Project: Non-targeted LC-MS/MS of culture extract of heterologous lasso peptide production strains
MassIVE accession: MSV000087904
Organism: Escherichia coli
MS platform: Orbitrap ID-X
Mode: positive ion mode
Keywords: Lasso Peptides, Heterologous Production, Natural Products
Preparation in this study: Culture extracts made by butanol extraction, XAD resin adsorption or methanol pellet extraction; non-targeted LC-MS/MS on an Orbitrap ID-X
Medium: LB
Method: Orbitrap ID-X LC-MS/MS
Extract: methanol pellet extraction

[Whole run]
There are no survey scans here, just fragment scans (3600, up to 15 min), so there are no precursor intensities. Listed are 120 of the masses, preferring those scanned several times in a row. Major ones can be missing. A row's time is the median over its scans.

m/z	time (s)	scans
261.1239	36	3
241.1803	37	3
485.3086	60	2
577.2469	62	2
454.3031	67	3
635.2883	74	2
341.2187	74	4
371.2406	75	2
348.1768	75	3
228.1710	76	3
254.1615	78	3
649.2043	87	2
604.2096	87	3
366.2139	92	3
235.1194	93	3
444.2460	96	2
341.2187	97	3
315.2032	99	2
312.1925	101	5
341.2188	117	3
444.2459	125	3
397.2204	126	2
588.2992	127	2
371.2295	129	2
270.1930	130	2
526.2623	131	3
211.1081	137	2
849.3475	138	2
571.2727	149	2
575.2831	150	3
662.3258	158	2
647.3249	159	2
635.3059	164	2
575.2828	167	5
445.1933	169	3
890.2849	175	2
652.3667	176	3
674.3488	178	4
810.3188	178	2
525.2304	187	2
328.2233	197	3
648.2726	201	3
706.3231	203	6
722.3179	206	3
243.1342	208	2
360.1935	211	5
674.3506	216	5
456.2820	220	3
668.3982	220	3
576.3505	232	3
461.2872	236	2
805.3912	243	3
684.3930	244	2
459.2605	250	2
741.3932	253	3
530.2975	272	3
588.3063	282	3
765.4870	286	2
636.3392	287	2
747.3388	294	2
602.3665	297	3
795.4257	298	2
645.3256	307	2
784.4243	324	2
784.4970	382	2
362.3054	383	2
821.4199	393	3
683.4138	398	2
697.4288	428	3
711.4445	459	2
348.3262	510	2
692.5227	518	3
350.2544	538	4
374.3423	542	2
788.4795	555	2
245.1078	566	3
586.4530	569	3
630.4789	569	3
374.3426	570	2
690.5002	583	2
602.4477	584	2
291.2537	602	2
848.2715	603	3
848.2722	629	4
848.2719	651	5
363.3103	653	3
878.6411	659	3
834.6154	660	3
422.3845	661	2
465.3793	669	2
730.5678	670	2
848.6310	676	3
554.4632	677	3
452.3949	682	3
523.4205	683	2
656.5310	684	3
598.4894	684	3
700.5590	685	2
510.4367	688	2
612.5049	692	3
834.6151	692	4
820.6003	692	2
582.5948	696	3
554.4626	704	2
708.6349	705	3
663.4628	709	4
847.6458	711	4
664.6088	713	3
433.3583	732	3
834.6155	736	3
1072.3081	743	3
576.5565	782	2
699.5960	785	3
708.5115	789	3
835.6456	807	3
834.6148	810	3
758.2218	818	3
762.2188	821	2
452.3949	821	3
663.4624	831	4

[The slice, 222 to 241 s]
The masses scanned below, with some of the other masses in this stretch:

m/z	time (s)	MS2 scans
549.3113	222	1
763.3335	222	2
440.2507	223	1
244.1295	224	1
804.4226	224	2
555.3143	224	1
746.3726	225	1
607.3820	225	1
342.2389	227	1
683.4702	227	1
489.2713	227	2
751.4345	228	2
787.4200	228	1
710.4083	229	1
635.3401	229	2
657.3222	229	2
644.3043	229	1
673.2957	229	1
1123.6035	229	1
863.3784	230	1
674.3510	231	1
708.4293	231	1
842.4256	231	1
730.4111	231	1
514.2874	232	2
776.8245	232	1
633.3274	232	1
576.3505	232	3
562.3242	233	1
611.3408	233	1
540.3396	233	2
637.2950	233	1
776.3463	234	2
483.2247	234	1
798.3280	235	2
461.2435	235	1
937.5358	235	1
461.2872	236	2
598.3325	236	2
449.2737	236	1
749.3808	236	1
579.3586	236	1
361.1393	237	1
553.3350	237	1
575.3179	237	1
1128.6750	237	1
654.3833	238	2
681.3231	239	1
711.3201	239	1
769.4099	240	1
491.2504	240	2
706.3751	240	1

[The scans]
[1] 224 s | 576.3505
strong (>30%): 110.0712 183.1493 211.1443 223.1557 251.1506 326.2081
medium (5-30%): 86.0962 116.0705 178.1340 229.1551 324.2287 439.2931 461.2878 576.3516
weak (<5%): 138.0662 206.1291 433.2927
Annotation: Likely formula C28H45N7O6 ([M+H]+, ion C28H46N7O6+). Likely class: Polypeptides.
Assigned peaks:
86.0962 C5H12N+
110.0712 C5H8N3+
116.0705 C5H10NO2+
178.1340 C10H16N3+
183.1493 C10H19N2O+
206.1291 C11H16N3O+
211.1443 C11H19N2O2+
223.1557 C11H19N4O+
229.1551 C11H21N2O3+
251.1506 C12H19N4O2+
324.2287 C17H30N3O3+
576.3516 precursor

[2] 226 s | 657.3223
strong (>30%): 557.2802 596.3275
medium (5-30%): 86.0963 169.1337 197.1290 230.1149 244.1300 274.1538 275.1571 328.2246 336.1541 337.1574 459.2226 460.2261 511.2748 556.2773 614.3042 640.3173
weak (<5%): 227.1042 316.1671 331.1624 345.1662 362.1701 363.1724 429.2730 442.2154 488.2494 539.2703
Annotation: Likely formula C30H46N6O9 ([M+Na]+, ion C30H46N6NaO9+). A better scan would help confirm this.
Ranked candidates for C30H46N6O9 [M+Na]+:
CC(C)CC(NC(=O)C1CCCN1C(=O)C1CCC(=O)N1)C(=O)N1CCCC1C(=O)N1CCCC1C(=O)NC(C(=O)O)C(C)O (in silico), p=0.10
CCC(C)C(NC(=O)C1CCCN1C(=O)C1CCC(=O)N1)C(=O)N1CCCC1C(=O)N1CCCC1C(=O)NC(C(=O)O)C(C)O (in silico), p=0.06
other, p=0.84
Assigned peaks:
86.0963 C5H12N+
169.1337 C9H17N2O+
230.1149 C12H17NNaO2+
275.1571 C10H24N2NaO5+
328.2246 C19H31NNaO2+
460.2261 C18H35N3NaO9+ (C12H11N3 lost)
556.2773 C28H38N5O7+
557.2802 C26H40N5NaO7+•

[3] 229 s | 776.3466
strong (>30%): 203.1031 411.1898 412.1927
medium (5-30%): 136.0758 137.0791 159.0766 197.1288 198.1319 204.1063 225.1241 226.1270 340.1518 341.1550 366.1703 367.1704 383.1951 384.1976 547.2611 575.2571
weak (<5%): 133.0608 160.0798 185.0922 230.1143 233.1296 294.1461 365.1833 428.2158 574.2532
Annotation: Likely formula C35H49N7O13 ([M+H]+, ion C35H50N7O13+).
Assigned peaks:
136.0758 C8H10NO+
159.0766 C6H11N2O3+
197.1288 C10H17N2O2+
225.1241 C11H17N2O3+
340.1518 C16H18N7O2+
547.2611 C23H39N4O11+

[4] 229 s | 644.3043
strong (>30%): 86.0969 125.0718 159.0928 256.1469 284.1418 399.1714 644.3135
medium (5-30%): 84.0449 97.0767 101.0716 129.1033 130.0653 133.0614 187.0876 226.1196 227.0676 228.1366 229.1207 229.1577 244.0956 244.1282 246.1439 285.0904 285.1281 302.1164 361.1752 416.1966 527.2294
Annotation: Likely formula C30H41N7O9 ([M+H]+, ion C30H42N7O9+). Likely class: Polypeptides.
Ranked candidates for C30H41N7O9 [M+H]+:
CC(C)C(NC(=O)C(CCC(N)=O)NC(=O)C(CC(=O)O)NC(=O)C(Cc1c[nH]c2ccccc12)NC(=O)C1CCCN1)C(=O)O (in silico), p=0.20
other, p=0.80
Assigned peaks:
84.0449 C4H6NO+
86.0969 C5H12N+
97.0767 C5H9N2+
101.0716 C4H9N2O+
125.0718 C6H9N2O+
130.0653 C9H8N+
133.0614 C4H9N2O3+
227.0676 C10H7N6O+
228.1366 C13H16N4+•
229.1207 C13H15N3O+•
244.0956 C12H12N4O2+•
244.1282 C10H18N3O4+
246.1439 C10H20N3O4+
284.1418 C18H20O3+•
285.0904 C20H13O2+
361.1752 C19H25N2O5+
416.1966 C25H26N3O3+

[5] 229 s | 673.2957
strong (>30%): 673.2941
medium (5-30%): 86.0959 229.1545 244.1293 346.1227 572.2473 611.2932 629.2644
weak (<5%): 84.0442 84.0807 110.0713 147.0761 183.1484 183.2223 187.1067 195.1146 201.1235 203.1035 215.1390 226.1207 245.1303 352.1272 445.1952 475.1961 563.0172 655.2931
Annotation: Elutes with scan 2, and the two masses fit one molecule, C30H46N6O9, as [M+Na]+ there and [M+K]+ here. So this ion is probably C30H46KN6O9+.
Assigned peaks:
84.0442 C4H6NO+
84.0807 C5H10N+
86.0959 C5H12N+
110.0713 C5H8N3+
147.0761 C5H11N2O3+
183.1484 C10H19N2O+
195.1146 C10H20KO+
201.1235 C9H17N2O3+
226.1207 C10H21KNO2+
244.1293 C10H18N3O4+
346.1227 C25H16NO+
352.1272 C14H23KN3O5+
572.2473 C26H39KN5O7+ (C4H7NO2 lost)
611.2932 C29H44KN6O6+ (CH2O3 lost)
673.2941 precursor

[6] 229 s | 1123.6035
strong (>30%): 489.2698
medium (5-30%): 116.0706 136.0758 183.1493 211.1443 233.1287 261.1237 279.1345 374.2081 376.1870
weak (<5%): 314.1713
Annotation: Small ions: 136.0758 C8H10NO+, 116.0706 C5H10NO2+. No formula scored well. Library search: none.

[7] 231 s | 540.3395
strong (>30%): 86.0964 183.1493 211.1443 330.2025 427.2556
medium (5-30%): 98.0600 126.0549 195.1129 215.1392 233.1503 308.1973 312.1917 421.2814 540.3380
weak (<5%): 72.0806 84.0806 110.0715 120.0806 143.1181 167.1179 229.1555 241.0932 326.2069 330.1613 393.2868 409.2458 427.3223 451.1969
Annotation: Likely formula C26H45N5O7 ([M+H]+, ion C26H46N5O7+). Likely class: Polypeptides.
Ranked candidates for C26H45N5O7 [M+H]+:
CCC(C)C(N)C(=O)N1CCCC1C(=O)N1CCCC1C(=O)NC(CC(C)C)C(=O)NC(C(=O)O)C(C)O, p=0.46
CCC(C)C(N)C(=O)N1CCCC1C(=O)N1CCCC1C(=O)NC(C(=O)NC(C(=O)O)C(C)O)C(C)CC (in silico), p=0.04
CC(C)CC(N)C(=O)N1CCCC1C(=O)N1CCCC1C(=O)NC(CC(C)C)C(=O)NC(C(=O)O)C(C)O (in silico), p=0.03
other, p=0.47
Assigned peaks:
84.0806 C5H10N+
86.0964 C5H12N+
98.0600 C5H8NO+
120.0806 C8H10N+
126.0549 C6H8NO2+
167.1179 C9H15N2O+
183.1493 C10H19N2O+
195.1129 C10H15N2O2+
211.1443 C11H19N2O2+
215.1392 C10H19N2O3+
233.1503 C10H21N2O4+
308.1973 C16H26N3O3+
312.1917 C15H26N3O4+
330.2025 C15H28N3O5+
393.2868 C21H37N4O3+ (C5H9NO4 lost)
421.2814 C22H37N4O4+ (C4H9NO3 lost)
427.2556 C20H35N4O6+ (C6H11NO lost)
540.3380 precursor

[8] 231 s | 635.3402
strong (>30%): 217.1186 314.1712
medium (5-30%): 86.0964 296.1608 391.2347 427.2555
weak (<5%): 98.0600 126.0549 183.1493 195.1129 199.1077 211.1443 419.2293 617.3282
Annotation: Comes out with scan 2, and together they fit one molecule, C30H46N6O9, as [M+Na]+ there and [M+H]+ here. That would make the ion C30H47N6O9+.
Ranked candidates for C30H46N6O9 [M+H]+:
CC(C)CC(NC(=O)C1CCCN1C(=O)C1CCC(=O)N1)C(=O)N1CCCC1C(=O)N1CCCC1C(=O)NC(C(=O)O)C(C)O (in silico), p=0.13
CCC(C)C(NC(=O)C1CCCN1C(=O)C1CCC(=O)N1)C(=O)N1CCCC1C(=O)N1CCCC1C(=O)NC(C(=O)O)C(C)O (in silico), p=0.03
other, p=0.84
Assigned peaks:
86.0964 C5H12N+
183.1493 C10H19N2O+
296.1608 C14H22N3O4+
314.1712 C14H24N3O5+
391.2347 C20H31N4O4+
427.2555 C20H35N4O6+

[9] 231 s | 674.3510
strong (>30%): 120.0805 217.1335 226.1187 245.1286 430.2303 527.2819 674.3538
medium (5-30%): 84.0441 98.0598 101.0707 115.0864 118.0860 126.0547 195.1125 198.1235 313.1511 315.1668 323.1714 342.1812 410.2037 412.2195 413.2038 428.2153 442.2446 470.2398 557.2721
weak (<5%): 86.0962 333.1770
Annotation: Likely CC(C)C(NC(=O)C(CO)NC(=O)C(CCC(N)=O)NC(=O)C1CCCN1C(=O)C1CCCN1C(=O)C(N)Cc1ccccc1)C(=O)O or a close isomer (C32H47N7O9, [M+H]+). Likely class: Polypeptides.
Assigned peaks:
84.0441 C4H6NO+
98.0598 C5H8NO+
101.0707 C4H9N2O+
115.0864 C5H11N2O+
118.0860 C5H12NO2+
120.0805 C8H10N+
126.0547 C6H8NO2+
195.1125 C10H15N2O2+
198.1235 C9H16N3O2+
217.1335 C13H17N2O+
226.1187 C10H16N3O3+
245.1286 C14H17N2O2+
313.1511 C13H21N4O5+
315.1668 C13H23N4O5+
323.1714 C15H23N4O4+
333.1770 C13H25N4O6+
342.1812 C19H24N3O3+
410.2037 C18H28N5O6+
412.2195 C18H30N5O6+
413.2038 C18H29N4O7+
430.2303 C18H32N5O7+
527.2819 C23H39N6O8+ (C9H9NO lost)
674.3538 precursor

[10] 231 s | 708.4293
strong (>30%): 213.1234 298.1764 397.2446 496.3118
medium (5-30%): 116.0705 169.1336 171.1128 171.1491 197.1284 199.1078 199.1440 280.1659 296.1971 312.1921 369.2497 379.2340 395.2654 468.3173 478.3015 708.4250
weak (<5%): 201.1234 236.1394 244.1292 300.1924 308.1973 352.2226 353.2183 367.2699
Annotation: Likely CC(C)C(NC(=O)C(NC(=O)C1CCCN1C(=O)C(N)C(C)O)C(C)C)C(=O)NC(C(=O)N1CCCC1C(=O)N1CCCC1C(=O)O)C(C)C or a close isomer (C34H57N7O9, [M+H]+). Likely class: Polypeptides.
Assigned peaks:
116.0705 C5H10NO2+
169.1336 C9H17N2O+
171.1128 C8H15N2O2+
171.1491 C9H19N2O+
197.1284 C10H17N2O2+
199.1078 C9H15N2O3+
199.1440 C10H19N2O2+
213.1234 C10H17N2O3+
280.1659 C14H22N3O3+
296.1971 C15H26N3O3+
496.3118 C24H42N5O6+
708.4250 precursor

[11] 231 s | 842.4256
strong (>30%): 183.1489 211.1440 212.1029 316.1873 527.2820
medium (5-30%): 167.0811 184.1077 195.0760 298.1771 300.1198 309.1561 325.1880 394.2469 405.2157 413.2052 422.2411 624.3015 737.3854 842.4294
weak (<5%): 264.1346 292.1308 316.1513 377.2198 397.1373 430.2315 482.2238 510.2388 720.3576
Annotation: Ion formula probably C36H60N9O14+.
Assigned peaks:
167.0811 C8H11N2O2+
183.1489 C10H19N2O+
184.1077 C8H14N3O2+
195.0760 C9H11N2O3+
211.1440 C11H19N2O2+
212.1029 C9H14N3O3+
264.1346 C13H18N3O3+
394.2469 C20H28N9+
737.3854 C33H53N8O11+ (C3H7NO3 lost)
842.4294 precursor

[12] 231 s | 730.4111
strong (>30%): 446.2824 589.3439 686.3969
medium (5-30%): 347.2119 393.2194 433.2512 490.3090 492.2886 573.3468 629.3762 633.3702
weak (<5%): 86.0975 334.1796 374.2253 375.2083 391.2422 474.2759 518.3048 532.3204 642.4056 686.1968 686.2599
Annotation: Elutes with scan 10, and the two masses fit one molecule, C34H57N7O9, as [M+H]+ there and [M+Na]+ here. Likely CC(C)C(NC(=O)C(NC(=O)C1CCCN1C(=O)C(N)C(C)O)C(C)C)C(=O)NC(C(=O)N1CCCC1C(=O)N1CCCC1C(=O)O)C(C)C or a close isomer (C34H57N7O9, [M+Na]+). Likely class: Polypeptides. This ion alone may not settle the call.
Assigned peaks:
347.2119 C23H27N2O+
433.2512 C18H38N2NaO8+
686.3969 C33H55N6NaO8+•

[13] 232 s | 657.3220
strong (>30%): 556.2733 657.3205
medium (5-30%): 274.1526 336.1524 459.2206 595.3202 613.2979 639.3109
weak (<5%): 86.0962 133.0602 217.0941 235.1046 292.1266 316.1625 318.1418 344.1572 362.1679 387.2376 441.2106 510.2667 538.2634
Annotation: Likely formula C30H46N6O9 ([M+Na]+, ion C30H46N6NaO9+). Likely class: Polypeptides.
Ranked candidates for C30H46N6O9 [M+Na]+:
CC(C)CC(NC(=O)C1CCCN1C(=O)C1CCC(=O)N1)C(=O)N1CCCC1C(=O)N1CCCC1C(=O)NC(C(=O)O)C(C)O (in silico), p=0.13
CCC(C)C(NC(=O)C1CCCN1C(=O)C1CCC(=O)N1)C(=O)N1CCCC1C(=O)N1CCCC1C(=O)NC(C(=O)O)C(C)O (in silico), p=0.07
other, p=0.80
Assigned peaks:
274.1526 C13H21N3NaO2+
556.2733 C26H39N5NaO7+ (C4H7NO2 lost)
595.3202 C29H44N6NaO6+ (CH2O3 lost)
639.3109 C30H44N6NaO8+ (H2O lost)
657.3205 precursor

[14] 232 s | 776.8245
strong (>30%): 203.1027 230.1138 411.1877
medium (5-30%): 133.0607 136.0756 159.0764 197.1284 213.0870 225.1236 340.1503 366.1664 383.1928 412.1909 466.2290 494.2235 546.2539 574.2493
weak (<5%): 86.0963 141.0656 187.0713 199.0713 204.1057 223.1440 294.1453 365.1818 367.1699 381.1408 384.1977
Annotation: Small ions: 159.0764 C6H11N2O3+, 136.0756 C8H10NO+. Possible markers: 136.0756 (tyrosine immonium). No formula scored well. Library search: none.

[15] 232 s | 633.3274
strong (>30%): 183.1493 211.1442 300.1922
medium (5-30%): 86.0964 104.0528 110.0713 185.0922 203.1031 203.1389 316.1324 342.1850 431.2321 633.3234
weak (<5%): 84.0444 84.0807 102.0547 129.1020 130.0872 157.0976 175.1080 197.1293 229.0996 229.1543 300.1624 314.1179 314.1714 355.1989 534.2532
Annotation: Small ions: 110.0713 C5H8N3+, 86.0964 C5H12N+. No formula scored well. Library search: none.

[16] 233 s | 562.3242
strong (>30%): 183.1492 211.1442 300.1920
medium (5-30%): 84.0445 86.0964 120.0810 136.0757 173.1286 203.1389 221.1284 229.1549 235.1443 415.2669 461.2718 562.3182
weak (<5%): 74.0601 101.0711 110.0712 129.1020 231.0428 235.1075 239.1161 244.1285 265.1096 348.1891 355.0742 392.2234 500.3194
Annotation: Likely formula C26H45N5O7 ([M+Na]+, ion C26H45N5NaO7+). This ion alone may not settle the call.
Assigned peaks:
74.0601 C3H8NO+
84.0445 C4H6NO+
86.0964 C5H12N+
101.0711 C4H9N2O+
110.0712 C5H8N3+
120.0810 C8H10N+
136.0757 C8H10NO+
173.1286 C8H17N2O2+
183.1492 C10H19N2O+
203.1389 C9H19N2O3+
211.1442 C11H19N2O2+
221.1284 C12H17N2O2+
229.1549 C11H21N2O3+
235.1443 C13H19N2O2+
461.2718 C22H38N4NaO5+ (C4H7NO2 lost)
500.3194 C25H43N5NaO4+ (CH2O3 lost)
562.3182 precursor

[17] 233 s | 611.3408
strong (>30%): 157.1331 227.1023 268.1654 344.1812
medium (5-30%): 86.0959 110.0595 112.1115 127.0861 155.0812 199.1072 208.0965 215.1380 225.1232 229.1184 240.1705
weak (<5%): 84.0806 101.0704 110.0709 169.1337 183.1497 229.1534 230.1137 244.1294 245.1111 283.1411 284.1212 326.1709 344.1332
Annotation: Likely formula C28H46N6O9 ([M+H]+, ion C28H47N6O9+).
Assigned peaks:
86.0959 C5H12N+
110.0595 C6H8NO+
112.1115 C7H14N+
127.0861 C6H11N2O+
155.0812 C7H11N2O2+
157.1331 C8H17N2O+
199.1072 C9H15N2O3+
208.0965 C11H14NO3+
225.1232 C11H17N2O3+
227.1023 C10H15N2O4+
229.1184 C10H17N2O4+
240.1705 C12H22N3O2+
268.1654 C13H22N3O3+
326.1709 C15H24N3O5+
344.1332 C15H22NO8+
344.1812 C15H26N3O6+

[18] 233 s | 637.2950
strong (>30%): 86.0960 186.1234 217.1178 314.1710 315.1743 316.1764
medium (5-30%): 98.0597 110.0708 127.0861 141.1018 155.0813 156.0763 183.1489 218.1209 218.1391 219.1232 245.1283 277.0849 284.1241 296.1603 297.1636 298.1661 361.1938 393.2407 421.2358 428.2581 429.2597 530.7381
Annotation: Small ions: 156.0763 C6H10N3O2+, 155.0813 C7H11N2O2+, 110.0708 C5H8N3+, 86.0960 C5H12N+. Possible markers: 86.0960 (leucine or isoleucine immonium). No formula scored well. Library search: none.

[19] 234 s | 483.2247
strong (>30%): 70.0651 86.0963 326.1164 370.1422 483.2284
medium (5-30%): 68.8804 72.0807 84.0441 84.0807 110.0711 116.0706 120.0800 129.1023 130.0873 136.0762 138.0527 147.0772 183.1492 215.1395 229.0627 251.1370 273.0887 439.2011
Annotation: Small ions: 136.0762 C8H10NO+, 129.1023 C6H13N2O+, 116.0706 C5H10NO2+, 110.0711 C5H8N3+, 86.0963 C5H12N+, 84.0807 C5H10N+, 84.0441 C4H6NO+, 72.0807 C4H10N+, 70.0651 C4H8N+. Possible markers: 86.0963 (leucine or isoleucine immonium), 84.0807 (lysine or pipecolate immonium), 70.0651 (proline immonium). Ranked ion formulas (unconfirmed): C25H31N4O6+ 0.16. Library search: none.

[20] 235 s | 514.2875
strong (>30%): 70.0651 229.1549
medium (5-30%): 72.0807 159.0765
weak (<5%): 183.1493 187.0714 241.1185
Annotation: Ion formula C23H40N5O8+; adduct and structure open.
Assigned peaks:
70.0651 C4H8N+
72.0807 C4H10N+
159.0765 C6H11N2O3+
229.1549 C11H21N2O3+

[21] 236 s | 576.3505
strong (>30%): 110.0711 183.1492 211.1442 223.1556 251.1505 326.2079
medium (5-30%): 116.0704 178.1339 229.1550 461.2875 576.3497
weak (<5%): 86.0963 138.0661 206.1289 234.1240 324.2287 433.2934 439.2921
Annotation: Likely formula C28H45N7O6 ([M+H]+, ion C28H46N7O6+). Likely class: Polypeptides.
Assigned peaks:
86.0963 C5H12N+
110.0711 C5H8N3+
116.0704 C5H10NO2+
178.1339 C10H16N3+
183.1492 C10H19N2O+
206.1289 C11H16N3O+
211.1442 C11H19N2O2+
223.1556 C11H19N4O+
229.1550 C11H21N2O3+
251.1505 C12H19N4O2+
461.2875 C23H37N6O4+ (C5H9NO2 lost)
576.3497 precursor

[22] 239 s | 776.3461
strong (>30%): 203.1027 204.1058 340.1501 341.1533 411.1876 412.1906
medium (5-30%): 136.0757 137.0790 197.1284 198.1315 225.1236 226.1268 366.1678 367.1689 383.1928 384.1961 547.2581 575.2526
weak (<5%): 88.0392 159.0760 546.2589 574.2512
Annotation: Likely formula C35H49N7O13 ([M+H]+, ion C35H50N7O13+).
Assigned peaks:
88.0392 C3H6NO2+
136.0757 C8H10NO+
197.1284 C10H17N2O2+
203.1027 C8H15N2O4+
225.1236 C11H17N2O3+
341.1533 C24H21O2+
366.1678 C18H20N7O2+
367.1689 C26H23O2+
383.1928 C17H27N4O6+
547.2581 C18H39N6O13+

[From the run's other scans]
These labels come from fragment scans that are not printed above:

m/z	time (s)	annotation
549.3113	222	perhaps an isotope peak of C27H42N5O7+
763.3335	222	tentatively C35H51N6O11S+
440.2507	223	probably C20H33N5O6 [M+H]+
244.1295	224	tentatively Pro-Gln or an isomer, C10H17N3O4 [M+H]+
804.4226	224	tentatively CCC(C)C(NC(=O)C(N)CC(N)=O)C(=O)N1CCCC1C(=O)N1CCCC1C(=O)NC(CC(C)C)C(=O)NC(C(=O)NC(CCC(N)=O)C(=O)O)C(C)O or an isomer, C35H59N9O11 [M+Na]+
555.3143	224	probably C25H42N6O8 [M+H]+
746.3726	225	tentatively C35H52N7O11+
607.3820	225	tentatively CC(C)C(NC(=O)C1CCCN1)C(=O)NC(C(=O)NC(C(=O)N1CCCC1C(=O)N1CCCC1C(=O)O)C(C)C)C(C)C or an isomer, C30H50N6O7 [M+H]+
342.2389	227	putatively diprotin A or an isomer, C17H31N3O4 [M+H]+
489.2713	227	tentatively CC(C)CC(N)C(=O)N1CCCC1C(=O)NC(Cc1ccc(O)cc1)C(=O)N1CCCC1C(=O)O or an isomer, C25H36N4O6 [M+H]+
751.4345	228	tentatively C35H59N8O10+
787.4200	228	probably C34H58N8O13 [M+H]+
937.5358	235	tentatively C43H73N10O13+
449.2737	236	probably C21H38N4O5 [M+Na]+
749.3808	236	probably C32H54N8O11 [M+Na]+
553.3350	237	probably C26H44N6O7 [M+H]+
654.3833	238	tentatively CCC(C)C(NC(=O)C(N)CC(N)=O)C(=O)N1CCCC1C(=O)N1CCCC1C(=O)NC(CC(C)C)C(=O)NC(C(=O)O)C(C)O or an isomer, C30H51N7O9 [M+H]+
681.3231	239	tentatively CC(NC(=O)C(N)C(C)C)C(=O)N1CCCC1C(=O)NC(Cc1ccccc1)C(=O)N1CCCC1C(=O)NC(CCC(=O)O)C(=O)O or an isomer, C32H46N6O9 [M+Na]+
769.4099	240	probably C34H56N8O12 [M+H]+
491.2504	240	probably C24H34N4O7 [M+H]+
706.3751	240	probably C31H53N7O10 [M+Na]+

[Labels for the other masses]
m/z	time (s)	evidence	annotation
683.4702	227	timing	probably [2M+H]+ of the molecule that gives 342.2389 (putatively diprotin A or an isomer)
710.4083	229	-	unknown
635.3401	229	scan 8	probably C30H46N6O9 [M+H]+
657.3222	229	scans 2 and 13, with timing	probably [M+Na]+ of the molecule that gives 635.3401 (C30H46N6O9)
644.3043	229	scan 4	probably C30H41N7O9 [M+H]+
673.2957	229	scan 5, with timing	probably [M+K]+ of the molecule that gives 635.3401 (C30H46N6O9)
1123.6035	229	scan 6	unknown
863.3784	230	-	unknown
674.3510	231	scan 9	likely CC(C)C(NC(=O)C(CO)NC(=O)C(CCC(N)=O)NC(=O)C1CCCN1C(=O)C1CCCN1C(=O)C(N)Cc1ccccc1)C(=O)O or an isomer, C32H47N7O9 [M+H]+
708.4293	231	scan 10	likely CC(C)C(NC(=O)C(NC(=O)C1CCCN1C(=O)C(N)C(C)O)C(C)C)C(=O)NC(C(=O)N1CCCC1C(=O)N1CCCC1C(=O)O)C(C)C or an isomer, C34H57N7O9 [M+H]+
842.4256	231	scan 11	tentatively C36H60N9O14+
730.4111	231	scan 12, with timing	probably [M+Na]+ of the molecule that gives 708.4293 (C34H57N7O9)
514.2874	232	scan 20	C23H40N5O8+
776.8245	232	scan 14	unknown
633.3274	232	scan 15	unknown
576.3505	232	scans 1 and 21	probably C28H45N7O6 [M+H]+
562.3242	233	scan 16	probably C26H45N5O7 [M+Na]+
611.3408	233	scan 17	probably C28H46N6O9 [M+H]+
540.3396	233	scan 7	probably C26H45N5O7 [M+H]+
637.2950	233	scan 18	unknown
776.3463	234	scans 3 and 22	probably C35H49N7O13 [M+H]+
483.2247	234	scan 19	unknown
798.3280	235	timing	probably [M+Na]+ of the molecule that gives 776.3463 (C35H49N7O13)
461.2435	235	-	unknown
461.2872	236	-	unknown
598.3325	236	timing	probably [M+Na]+ of the molecule that gives 576.3505 (C28H45N7O6)
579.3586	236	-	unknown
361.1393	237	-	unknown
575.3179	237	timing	probably [M+Na]+ of the molecule that gives 553.3350 (C26H44N6O7)
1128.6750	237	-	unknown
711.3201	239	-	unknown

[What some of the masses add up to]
- At 227 s, 2 masses probably come from one molecule, putatively diprotin A or an isomer (C17H31N3O4): 342.2389 [M+H]+ and 683.4702 [2M+H]+.
- At 229 s, 3 masses probably come from one molecule, C30H46N6O9: 635.3401 [M+H]+, 657.3222 [M+Na]+ and 673.2957 [M+K]+.
- At 231 s, 2 masses probably come from one molecule, likely CC(C)C(NC(=O)C(NC(=O)C1CCCN1C(=O)C(N)C(C)O)C(C)C)C(=O)NC(C(=O)N1CCCC1C(=O)N1CCCC1C(=O)O)C(C)C or an isomer (C34H57N7O9): 708.4293 [M+H]+ and 730.4111 [M+Na]+.
- At 232 s, 2 masses probably come from one molecule, C28H45N7O6: 576.3505 [M+H]+ and 598.3325 [M+Na]+.
- At 234 s, 2 masses probably come from one molecule, C35H49N7O13: 776.3463 [M+H]+ and 798.3280 [M+Na]+.
- At 237 s, 2 masses probably come from one molecule, C26H44N6O7: 553.3350 [M+H]+ and 575.3179 [M+Na]+.